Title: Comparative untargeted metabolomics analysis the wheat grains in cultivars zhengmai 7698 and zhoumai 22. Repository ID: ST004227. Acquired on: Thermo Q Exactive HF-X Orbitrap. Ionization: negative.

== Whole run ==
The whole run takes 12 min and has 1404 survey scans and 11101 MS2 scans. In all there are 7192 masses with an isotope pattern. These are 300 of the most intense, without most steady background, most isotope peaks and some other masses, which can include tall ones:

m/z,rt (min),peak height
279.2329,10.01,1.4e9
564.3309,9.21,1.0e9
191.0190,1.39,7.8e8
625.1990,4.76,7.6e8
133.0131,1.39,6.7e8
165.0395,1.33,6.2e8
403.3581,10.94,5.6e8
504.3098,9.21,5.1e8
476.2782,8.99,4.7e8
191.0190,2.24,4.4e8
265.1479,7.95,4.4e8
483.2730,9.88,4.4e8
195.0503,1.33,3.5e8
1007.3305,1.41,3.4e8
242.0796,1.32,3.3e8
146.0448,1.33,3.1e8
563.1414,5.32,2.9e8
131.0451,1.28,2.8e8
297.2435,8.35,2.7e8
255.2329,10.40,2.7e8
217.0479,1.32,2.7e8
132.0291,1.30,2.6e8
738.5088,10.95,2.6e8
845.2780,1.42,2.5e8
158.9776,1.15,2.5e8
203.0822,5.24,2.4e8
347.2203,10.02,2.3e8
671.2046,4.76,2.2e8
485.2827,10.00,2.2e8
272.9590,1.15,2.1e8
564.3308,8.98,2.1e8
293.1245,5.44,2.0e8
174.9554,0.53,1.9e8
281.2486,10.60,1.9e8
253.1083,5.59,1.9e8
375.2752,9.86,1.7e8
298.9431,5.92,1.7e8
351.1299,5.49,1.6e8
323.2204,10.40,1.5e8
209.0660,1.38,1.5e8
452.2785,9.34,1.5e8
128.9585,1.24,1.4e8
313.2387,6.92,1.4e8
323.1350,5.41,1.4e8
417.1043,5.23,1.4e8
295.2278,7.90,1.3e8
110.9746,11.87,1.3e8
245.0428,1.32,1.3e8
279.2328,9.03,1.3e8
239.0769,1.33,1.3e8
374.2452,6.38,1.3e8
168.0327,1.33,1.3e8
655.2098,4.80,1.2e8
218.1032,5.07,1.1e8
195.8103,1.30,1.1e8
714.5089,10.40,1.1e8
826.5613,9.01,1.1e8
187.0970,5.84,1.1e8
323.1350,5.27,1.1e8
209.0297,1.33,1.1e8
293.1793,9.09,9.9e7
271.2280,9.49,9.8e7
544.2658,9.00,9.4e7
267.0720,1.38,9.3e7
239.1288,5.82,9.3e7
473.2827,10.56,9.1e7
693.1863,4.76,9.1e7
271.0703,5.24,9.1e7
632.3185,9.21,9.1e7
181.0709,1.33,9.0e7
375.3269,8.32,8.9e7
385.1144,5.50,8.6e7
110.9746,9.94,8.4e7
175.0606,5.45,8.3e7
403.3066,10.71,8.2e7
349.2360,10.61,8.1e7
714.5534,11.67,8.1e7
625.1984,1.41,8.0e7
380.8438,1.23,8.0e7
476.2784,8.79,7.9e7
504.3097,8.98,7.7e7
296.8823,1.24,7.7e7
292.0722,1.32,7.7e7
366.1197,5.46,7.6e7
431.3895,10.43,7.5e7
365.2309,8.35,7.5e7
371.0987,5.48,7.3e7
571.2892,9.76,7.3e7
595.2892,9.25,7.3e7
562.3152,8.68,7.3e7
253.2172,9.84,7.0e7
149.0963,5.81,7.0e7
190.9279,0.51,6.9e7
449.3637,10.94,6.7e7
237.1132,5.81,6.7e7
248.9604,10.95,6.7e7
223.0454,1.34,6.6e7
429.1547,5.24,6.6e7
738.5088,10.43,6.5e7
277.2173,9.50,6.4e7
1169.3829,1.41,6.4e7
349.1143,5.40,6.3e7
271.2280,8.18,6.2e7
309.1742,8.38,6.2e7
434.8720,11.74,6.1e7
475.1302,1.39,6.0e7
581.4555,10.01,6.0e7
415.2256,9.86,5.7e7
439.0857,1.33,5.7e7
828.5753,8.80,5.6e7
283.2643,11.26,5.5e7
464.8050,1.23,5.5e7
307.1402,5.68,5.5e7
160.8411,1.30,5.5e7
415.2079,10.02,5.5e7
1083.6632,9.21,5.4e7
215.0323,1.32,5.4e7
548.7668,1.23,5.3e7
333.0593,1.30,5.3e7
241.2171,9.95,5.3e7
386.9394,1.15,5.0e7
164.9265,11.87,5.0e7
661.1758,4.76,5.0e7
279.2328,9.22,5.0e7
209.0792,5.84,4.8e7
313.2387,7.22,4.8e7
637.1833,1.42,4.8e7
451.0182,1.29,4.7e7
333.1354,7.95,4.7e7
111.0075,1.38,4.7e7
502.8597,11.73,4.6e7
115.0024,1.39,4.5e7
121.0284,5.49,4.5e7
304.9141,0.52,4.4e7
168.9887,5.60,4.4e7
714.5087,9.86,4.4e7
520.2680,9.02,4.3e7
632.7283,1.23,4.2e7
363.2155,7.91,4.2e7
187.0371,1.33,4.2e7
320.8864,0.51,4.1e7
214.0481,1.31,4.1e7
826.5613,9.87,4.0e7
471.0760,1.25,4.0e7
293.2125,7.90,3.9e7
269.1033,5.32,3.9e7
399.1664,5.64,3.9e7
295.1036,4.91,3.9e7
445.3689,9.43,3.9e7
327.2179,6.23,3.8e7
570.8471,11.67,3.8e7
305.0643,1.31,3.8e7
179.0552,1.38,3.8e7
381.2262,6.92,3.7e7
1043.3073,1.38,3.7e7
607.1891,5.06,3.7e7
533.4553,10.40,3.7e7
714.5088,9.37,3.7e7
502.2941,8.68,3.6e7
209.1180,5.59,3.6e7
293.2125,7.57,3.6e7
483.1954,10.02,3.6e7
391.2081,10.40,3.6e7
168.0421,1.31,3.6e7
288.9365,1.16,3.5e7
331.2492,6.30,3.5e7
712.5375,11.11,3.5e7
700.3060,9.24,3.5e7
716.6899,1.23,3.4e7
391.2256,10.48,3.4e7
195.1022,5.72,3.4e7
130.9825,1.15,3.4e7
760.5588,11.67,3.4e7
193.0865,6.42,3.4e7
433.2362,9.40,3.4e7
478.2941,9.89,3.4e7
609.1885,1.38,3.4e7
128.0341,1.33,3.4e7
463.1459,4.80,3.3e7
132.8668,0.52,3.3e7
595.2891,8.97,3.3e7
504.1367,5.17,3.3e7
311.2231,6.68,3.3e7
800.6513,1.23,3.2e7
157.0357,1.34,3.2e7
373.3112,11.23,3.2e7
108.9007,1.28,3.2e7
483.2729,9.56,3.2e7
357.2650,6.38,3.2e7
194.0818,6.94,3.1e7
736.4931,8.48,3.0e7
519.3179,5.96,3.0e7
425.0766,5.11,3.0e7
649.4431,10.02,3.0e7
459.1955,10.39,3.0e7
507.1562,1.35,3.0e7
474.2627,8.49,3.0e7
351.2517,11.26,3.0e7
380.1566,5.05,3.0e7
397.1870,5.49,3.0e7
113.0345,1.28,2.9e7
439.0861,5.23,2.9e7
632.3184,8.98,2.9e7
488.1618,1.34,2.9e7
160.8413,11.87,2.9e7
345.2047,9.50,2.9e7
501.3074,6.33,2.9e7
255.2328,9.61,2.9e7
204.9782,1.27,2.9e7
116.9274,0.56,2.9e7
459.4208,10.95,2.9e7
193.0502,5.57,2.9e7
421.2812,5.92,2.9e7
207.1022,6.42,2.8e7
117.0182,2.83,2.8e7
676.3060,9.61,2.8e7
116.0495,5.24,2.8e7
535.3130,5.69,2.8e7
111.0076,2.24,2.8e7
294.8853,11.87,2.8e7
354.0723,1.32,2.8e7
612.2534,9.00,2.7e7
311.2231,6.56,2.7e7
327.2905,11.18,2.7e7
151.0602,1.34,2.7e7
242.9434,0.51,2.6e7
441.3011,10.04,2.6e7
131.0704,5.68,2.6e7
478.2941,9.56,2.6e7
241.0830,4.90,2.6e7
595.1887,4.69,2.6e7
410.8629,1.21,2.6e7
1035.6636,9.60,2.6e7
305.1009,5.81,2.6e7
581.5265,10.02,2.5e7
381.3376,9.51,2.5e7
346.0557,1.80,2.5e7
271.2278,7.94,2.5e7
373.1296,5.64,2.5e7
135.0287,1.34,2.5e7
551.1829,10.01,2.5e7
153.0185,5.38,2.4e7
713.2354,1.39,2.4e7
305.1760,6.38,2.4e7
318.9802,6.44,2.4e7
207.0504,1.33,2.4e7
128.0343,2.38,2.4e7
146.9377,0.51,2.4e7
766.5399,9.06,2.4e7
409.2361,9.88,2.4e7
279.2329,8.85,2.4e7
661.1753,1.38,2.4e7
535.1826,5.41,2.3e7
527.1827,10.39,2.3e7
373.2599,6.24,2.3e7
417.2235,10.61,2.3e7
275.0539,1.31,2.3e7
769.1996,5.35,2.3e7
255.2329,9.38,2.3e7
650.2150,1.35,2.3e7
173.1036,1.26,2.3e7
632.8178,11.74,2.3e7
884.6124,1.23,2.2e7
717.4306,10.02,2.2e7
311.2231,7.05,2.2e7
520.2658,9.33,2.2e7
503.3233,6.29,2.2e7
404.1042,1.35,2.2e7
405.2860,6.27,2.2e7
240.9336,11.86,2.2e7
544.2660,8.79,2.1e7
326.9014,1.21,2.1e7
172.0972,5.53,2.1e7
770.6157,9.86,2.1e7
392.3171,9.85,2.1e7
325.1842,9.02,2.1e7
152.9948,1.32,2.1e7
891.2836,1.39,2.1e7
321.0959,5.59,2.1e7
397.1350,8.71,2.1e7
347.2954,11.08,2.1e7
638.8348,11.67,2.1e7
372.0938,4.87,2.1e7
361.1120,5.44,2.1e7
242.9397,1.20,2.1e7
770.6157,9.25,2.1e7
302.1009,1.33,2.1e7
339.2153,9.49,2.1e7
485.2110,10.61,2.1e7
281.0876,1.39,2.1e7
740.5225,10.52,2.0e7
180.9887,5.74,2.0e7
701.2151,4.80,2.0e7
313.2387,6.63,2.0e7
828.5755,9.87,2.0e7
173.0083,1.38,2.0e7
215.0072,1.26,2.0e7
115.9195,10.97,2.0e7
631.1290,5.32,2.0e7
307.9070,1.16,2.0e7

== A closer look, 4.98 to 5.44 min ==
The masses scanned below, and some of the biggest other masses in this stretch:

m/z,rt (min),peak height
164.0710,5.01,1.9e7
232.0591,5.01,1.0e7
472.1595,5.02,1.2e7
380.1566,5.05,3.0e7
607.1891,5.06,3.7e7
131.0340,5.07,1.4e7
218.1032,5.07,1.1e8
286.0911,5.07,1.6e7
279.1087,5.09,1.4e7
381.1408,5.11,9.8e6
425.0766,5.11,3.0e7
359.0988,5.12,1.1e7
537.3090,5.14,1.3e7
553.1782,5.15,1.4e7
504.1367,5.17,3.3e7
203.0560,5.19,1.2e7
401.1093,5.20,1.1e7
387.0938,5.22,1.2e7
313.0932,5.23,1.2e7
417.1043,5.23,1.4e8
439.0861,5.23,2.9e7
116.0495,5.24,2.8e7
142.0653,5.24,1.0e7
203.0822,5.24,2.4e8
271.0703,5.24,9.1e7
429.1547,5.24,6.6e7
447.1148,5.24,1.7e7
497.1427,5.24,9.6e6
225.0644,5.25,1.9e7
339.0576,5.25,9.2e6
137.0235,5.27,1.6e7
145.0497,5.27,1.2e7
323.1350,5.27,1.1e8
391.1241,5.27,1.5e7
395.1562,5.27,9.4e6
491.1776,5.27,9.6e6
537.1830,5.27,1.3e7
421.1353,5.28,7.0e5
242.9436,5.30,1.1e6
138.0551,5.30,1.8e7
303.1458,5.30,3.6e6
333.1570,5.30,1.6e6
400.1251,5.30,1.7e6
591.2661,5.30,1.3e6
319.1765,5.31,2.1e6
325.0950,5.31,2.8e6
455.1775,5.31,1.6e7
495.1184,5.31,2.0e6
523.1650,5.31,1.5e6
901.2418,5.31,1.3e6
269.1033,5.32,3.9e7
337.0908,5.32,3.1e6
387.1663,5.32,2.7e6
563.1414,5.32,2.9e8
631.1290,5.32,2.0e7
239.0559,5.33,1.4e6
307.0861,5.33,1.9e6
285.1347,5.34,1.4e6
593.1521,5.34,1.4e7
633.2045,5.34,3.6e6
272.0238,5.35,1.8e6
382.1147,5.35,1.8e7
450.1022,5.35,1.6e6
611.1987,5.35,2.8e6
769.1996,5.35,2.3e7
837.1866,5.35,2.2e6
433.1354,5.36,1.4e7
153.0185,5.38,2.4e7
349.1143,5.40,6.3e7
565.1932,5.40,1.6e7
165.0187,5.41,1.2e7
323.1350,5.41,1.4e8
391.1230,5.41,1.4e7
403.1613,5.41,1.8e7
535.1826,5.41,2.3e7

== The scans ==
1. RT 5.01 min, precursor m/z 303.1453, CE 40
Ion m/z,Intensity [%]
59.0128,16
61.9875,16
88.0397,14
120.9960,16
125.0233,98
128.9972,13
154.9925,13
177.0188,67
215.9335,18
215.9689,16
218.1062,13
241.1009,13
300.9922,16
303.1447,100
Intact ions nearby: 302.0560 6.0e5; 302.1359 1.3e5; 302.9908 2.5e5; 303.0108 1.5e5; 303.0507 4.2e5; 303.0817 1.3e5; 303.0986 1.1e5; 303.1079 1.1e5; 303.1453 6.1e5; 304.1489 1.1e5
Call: No confident formula. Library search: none. The spectrum may be mixed.

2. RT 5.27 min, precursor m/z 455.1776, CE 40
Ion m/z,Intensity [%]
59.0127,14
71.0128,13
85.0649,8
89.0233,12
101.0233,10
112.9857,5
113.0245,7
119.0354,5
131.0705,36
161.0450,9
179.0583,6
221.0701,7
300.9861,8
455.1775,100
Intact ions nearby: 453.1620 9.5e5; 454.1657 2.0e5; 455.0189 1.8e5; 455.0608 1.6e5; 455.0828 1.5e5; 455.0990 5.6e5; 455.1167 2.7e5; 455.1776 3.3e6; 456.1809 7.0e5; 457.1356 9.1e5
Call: Neutral losses: C12H20O10 to 131.0705. No confident formula. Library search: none.

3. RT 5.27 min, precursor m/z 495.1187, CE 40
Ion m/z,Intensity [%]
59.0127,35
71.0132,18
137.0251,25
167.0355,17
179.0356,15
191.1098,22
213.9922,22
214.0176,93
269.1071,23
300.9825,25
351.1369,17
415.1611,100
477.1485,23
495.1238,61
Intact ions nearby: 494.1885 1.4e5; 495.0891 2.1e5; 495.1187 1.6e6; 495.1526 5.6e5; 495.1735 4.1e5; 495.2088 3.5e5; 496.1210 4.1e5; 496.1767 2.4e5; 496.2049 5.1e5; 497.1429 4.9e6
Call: No confident formula. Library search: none.

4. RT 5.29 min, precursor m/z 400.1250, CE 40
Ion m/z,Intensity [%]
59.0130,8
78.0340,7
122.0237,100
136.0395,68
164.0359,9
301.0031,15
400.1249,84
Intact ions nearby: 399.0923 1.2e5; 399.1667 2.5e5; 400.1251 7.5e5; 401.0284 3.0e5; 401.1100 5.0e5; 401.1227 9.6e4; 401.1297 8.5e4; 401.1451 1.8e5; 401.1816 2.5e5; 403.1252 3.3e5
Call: No confident formula. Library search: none.

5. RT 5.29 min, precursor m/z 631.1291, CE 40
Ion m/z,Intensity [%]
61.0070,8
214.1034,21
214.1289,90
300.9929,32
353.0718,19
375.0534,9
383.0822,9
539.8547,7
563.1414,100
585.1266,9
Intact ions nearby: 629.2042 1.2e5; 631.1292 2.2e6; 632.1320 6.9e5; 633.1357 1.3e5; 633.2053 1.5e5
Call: Ion formula C27H28NaO16-; adduct and structure open. Another ion of the same compound would help confirm this.

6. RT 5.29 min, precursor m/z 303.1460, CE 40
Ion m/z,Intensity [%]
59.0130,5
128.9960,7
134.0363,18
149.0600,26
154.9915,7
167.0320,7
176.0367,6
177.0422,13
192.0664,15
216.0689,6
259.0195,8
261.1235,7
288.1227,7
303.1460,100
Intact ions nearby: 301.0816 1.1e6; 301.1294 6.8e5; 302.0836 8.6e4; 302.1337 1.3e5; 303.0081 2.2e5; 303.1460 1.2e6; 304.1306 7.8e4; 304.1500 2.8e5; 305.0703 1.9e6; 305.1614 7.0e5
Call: No confident formula. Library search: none.

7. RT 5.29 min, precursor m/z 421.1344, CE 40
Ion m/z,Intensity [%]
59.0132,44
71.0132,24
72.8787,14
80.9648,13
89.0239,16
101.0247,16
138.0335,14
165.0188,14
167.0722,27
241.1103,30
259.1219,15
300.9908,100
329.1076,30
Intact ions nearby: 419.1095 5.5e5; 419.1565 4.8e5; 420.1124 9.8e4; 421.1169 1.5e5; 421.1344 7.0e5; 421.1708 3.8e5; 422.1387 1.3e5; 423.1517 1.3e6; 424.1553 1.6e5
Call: Best ion formula, uncertain: C17H25O12-.

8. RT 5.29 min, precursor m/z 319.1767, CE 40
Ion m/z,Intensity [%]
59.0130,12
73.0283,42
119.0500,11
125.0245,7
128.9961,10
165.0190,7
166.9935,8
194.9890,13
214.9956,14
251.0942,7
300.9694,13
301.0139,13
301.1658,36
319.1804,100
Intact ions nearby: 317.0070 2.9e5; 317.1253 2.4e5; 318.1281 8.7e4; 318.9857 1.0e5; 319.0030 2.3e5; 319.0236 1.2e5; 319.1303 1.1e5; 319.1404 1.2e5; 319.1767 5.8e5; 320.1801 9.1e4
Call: No confident formula. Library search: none. The spectrum may be mixed.

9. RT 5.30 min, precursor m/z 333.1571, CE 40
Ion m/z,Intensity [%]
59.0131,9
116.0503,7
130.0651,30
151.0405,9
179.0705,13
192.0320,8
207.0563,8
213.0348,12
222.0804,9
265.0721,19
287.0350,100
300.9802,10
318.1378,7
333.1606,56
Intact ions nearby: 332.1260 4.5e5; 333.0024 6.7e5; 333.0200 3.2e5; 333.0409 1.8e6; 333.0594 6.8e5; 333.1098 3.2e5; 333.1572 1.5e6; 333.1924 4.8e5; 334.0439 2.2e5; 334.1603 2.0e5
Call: No confident formula. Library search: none. The spectrum may be mixed.

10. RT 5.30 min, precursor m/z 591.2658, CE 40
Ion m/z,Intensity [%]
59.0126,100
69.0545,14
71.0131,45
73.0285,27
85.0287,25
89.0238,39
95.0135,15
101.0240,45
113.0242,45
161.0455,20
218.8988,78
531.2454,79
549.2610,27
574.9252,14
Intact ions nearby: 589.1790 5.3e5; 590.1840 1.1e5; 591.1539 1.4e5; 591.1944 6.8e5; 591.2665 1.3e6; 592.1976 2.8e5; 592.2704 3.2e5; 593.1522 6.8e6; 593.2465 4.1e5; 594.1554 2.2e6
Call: No confident formula. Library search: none.

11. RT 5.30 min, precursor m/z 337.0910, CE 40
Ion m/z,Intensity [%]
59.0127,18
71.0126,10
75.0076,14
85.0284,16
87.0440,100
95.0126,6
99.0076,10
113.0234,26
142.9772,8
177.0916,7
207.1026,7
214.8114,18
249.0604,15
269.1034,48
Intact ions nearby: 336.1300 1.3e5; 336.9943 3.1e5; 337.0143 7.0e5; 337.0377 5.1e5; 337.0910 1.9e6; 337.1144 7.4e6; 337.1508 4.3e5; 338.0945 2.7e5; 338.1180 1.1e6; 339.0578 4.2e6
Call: No confident formula. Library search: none. The spectrum may be mixed.

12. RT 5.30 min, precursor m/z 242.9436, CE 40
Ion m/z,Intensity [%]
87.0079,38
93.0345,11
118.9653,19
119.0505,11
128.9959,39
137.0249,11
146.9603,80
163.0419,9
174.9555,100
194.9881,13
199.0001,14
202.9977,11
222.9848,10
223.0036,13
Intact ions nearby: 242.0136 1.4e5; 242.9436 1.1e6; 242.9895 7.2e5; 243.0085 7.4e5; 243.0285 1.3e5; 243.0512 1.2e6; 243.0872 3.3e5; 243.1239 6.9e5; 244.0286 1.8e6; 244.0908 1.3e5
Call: No confident formula. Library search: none. The spectrum may be mixed.

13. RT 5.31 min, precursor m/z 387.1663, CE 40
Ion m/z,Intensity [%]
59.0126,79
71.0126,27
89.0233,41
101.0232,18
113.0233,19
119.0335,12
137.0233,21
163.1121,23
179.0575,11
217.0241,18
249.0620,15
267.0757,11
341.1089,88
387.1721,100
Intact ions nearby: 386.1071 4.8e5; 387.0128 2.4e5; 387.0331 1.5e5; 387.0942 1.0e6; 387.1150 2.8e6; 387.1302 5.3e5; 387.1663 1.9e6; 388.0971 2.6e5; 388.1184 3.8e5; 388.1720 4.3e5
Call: No confident formula. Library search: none. The spectrum may be mixed.

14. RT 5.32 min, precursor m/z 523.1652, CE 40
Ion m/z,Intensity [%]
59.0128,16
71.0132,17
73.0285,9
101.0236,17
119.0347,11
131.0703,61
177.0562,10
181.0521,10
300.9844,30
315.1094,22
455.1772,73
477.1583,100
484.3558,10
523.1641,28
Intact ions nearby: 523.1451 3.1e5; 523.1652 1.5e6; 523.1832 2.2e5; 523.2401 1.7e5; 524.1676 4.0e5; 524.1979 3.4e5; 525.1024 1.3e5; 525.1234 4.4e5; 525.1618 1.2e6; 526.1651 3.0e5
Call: Ion formula C21H31O15-; adduct and structure open. Another ion of the same compound would help confirm this.
Annotated peaks: 523.1641: precursor; 477.1583: C20H29O13- (loss of CH2O2); 131.0703: C6H11O3-; 119.0347: C4H7O4-; 101.0236: C4H5O3-; 73.0285: C3H5O2-; 71.0132: C3H3O2-; 59.0128: C2H3O2-

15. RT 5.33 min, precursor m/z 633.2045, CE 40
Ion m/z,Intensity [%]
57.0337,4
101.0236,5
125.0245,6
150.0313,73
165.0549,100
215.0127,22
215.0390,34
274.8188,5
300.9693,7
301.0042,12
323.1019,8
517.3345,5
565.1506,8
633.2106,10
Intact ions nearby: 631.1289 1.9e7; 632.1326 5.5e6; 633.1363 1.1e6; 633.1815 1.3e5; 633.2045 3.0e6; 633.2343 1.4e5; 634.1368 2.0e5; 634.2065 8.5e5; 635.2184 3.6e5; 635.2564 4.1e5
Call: Best ion formula, uncertain: C27H37O17-.
Annotated peaks: 565.1506: C26H29O14-; 215.0390: C5H11O9-; 165.0549: C9H9O3-; 150.0313: C8H6O3-•; 101.0236: C4H5O3-; 57.0337: C3H5O-

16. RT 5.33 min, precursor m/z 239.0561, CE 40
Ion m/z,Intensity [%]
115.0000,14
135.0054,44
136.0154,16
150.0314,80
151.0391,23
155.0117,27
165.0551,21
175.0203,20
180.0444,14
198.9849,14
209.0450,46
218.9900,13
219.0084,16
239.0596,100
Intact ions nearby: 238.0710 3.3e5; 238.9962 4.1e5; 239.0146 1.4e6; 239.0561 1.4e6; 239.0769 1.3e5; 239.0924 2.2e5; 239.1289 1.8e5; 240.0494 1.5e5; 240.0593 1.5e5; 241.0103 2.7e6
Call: Neutral losses: CH2O to 209.0450. No confident formula. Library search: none. The spectrum may be mixed.

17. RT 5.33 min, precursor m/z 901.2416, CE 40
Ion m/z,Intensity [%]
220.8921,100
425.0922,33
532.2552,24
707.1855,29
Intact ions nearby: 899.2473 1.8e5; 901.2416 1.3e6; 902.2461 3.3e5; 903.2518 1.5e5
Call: Best ion formula, uncertain: C42H45O22-. Some main peaks are unassigned, so the spectrum may be mixed.

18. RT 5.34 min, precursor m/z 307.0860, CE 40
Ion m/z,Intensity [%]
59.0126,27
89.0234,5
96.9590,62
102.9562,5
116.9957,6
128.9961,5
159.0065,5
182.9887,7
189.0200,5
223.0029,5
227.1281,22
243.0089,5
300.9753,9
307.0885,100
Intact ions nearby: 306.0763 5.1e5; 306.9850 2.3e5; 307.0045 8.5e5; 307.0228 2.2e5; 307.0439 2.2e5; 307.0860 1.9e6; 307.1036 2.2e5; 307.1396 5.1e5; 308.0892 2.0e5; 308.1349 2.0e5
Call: Neutral losses: SO3 to 227.1281. Formula candidates: C12H19O7S-, score 0.14. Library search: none. The spectrum may be mixed.

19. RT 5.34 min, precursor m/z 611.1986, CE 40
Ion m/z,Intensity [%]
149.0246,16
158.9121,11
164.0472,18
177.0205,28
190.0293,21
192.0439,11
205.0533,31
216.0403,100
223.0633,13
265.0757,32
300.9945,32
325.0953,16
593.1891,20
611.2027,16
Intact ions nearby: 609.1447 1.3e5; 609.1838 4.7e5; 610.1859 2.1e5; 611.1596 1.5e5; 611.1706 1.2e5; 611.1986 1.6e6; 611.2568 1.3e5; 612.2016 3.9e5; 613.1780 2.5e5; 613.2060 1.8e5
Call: Ion formula C28H35O15-; adduct and structure open. A better scan would help confirm this.

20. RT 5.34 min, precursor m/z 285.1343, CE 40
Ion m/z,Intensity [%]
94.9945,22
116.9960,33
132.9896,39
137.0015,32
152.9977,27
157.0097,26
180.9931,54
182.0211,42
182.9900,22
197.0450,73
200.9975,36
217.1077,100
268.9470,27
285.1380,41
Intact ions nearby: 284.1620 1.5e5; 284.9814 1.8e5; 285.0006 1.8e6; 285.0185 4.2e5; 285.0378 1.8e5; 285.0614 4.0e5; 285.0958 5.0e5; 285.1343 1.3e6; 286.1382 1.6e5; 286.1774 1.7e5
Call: No confident formula. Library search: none. The spectrum may be mixed.

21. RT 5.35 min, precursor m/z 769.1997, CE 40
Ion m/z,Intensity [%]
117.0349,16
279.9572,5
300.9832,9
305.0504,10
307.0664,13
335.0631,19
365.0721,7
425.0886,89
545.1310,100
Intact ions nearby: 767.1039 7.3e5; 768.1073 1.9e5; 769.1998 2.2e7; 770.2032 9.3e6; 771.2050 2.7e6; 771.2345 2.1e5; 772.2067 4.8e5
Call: Ion formula C37H37O18-; adduct and structure open.

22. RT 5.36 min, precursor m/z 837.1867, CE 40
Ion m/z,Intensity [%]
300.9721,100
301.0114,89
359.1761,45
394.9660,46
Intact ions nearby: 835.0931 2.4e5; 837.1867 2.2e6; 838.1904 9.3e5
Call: Best ion formula, uncertain: C38H38NaO20-. Another ion of the same compound would help confirm this.

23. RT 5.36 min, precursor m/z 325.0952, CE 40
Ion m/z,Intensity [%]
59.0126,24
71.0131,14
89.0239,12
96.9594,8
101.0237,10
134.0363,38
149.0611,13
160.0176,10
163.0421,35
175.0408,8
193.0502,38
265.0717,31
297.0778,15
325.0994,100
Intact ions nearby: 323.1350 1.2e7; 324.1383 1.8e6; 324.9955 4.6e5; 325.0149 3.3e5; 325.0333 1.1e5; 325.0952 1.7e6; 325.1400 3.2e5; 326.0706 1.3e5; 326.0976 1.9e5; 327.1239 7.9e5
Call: Neutral losses: C2H4O2 to 265.0717, C5H8O4 to 193.0502, C6H10O5 to 163.0421, C6H8O6 to 149.0611. No confident formula. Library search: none.

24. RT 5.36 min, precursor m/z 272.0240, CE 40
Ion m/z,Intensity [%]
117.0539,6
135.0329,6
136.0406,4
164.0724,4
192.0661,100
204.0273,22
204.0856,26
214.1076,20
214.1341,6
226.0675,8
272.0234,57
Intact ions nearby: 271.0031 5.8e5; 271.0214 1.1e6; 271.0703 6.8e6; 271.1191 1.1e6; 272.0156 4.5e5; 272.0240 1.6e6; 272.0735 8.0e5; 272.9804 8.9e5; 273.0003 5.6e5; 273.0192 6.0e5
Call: Neutral losses: SO3 to 192.0661. Formula candidates: C10H10NO6S-, score 0.44. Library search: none.

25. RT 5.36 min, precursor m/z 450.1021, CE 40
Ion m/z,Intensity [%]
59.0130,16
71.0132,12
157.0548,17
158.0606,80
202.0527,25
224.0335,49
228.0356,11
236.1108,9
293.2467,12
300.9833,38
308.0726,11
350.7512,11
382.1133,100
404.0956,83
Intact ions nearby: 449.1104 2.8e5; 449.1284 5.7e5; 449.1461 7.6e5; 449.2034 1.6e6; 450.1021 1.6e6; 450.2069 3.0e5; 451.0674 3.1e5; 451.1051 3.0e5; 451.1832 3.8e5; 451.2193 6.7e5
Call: Best ion formula, uncertain: C18H21NNaO11-. Another ion of the same compound would help confirm this.
Annotated peaks: 382.1133: C17H20NO9- (loss of CHNaO2); 308.0726: C12H15NNaO7- (loss of C6H6O4); 158.0606: C10H8NO-; 71.0132: C3H3O2-; 59.0130: C2H3O2-

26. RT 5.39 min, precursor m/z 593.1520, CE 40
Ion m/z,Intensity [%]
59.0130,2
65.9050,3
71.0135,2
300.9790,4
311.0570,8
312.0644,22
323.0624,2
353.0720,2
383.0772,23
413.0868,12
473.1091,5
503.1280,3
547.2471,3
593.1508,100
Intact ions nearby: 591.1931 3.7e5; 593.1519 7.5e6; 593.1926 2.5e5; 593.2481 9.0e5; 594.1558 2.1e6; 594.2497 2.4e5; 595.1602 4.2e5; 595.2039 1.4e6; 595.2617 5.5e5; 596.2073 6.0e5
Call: Neutral losses: C6H12O6 to 413.0868. No confident formula. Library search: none.

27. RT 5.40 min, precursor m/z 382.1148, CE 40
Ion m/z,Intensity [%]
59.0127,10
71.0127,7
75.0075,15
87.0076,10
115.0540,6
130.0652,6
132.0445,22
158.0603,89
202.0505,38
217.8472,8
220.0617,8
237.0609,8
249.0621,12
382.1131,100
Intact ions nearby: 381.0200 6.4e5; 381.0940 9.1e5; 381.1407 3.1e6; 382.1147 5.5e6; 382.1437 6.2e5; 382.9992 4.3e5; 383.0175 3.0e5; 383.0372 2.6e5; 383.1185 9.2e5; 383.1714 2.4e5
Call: C17H20NO9-; most likely C17H21NO9 as [M-H]-. No structure assigned.
Annotated peaks: 382.1131: precursor; 249.0621: C12H11NO5-•; 237.0609: C8H13O8- (loss of C9H7NO); 158.0603: C10H8NO-; 132.0445: C8H6NO-; 130.0652: C9H8N-; 115.0540: C9H7-; 87.0076: C3H3O3-; 75.0075: C2H3O3-; 71.0127: C3H3O2-; 59.0127: C2H3O2-
Chance of each structure for C17H21NO9 [M-H]-: 0.09 O=C(O)C(Cc1c[nH]c2ccc(O)cc12)OC1OC(CO)C(O)C(O)C1O (in silico); 0.03 O=C(O)C(CC1C(=O)Nc2ccccc21)OC1OC(CO)C(O)C(O)C1O (in silico); 0.88 not listed

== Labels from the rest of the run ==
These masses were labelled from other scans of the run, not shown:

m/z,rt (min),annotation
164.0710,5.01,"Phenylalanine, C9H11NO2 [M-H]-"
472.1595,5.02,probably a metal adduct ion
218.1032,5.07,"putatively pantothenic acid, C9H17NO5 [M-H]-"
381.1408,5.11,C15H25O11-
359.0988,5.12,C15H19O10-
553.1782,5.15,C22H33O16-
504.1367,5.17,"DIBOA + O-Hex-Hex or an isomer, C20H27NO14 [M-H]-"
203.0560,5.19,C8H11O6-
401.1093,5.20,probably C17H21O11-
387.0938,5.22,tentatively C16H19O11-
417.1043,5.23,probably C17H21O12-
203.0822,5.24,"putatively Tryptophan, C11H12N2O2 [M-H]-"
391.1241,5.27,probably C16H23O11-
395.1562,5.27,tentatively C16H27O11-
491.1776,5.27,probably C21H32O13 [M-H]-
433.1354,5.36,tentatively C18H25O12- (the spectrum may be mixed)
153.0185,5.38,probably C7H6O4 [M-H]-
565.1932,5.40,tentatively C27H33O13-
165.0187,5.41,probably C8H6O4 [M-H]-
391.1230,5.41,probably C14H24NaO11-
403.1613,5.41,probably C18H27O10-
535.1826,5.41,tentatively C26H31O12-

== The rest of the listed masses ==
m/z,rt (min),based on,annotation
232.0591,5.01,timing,probably [M-H+HCOONa]- of the molecule that gives 164.0710 (Phenylalanine)
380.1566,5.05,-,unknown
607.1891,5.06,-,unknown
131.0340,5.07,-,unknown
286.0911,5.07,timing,probably [M-H+HCOONa]- of the molecule that gives 218.1032 (putatively pantothenic acid)
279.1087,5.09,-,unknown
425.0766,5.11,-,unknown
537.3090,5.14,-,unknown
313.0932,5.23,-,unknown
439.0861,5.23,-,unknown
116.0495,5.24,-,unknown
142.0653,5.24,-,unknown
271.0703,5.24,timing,probably [M-H+HCOONa]- of the molecule that gives 203.0822 (putatively Tryptophan)
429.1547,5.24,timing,probably [2M+Na-2H]- of the molecule that gives 203.0822 (putatively Tryptophan)
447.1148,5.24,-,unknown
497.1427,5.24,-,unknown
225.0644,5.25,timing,probably [M+Na-2H]- of the molecule that gives 203.0822 (putatively Tryptophan)
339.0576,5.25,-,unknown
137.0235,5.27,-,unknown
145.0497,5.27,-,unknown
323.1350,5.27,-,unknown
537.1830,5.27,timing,probably [M+HCOO]- of the molecule that gives 491.1776 (C21H32O13)
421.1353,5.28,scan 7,tentatively C17H25O12-
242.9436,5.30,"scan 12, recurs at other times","unknown (perhaps background, or a peak's tail)"
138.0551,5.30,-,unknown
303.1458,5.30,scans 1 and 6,unknown
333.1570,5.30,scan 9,unknown
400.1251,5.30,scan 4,unknown
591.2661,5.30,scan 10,unknown
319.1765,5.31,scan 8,unknown
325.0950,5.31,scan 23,unknown
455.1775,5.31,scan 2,unknown
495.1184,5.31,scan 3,unknown
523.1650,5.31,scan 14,probably C21H31O15-
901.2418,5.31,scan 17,tentatively C42H45O22- (the spectrum may be mixed)
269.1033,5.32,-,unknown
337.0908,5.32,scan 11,unknown
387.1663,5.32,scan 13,unknown
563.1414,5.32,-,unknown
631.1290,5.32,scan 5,probably C27H28NaO16-
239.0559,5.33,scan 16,unknown
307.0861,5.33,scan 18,unknown
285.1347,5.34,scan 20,unknown
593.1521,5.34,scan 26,unknown
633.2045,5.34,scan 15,tentatively C27H37O17-
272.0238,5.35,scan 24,unknown
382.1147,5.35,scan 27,probably C17H21NO9 [M-H]-
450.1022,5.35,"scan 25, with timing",probably [M-H+HCOONa]- of the molecule that gives 382.1147 (C17H21NO9)
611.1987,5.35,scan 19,probably C28H35O15-
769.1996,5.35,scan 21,probably C37H37O18-
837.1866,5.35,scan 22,tentatively C38H38NaO20-
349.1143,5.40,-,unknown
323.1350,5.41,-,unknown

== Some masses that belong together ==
- At 5.01 min, 2 masses probably come from one molecule, Phenylalanine (C9H11NO2): 164.0710 [M-H]- and 232.0591 [M-H+HCOONa]-.
- At 5.07 min, 2 masses probably come from one molecule, putatively pantothenic acid (C9H17NO5): 218.1032 [M-H]- and 286.0911 [M-H+HCOONa]-.
- At 5.24 min, 4 masses probably come from one molecule, putatively Tryptophan (C11H12N2O2): 203.0822 [M-H]-, 225.0644 [M+Na-2H]-, 271.0703 [M-H+HCOONa]- and 429.1547 [2M+Na-2H]-.
- At 5.27 min, 2 masses probably come from one molecule, C21H32O13: 491.1776 [M-H]- and 537.1830 [M+HCOO]-.
- At 5.35 min, 2 masses probably come from one molecule, C17H21NO9: 382.1147 [M-H]- and 450.1022 [M-H+HCOONa]-.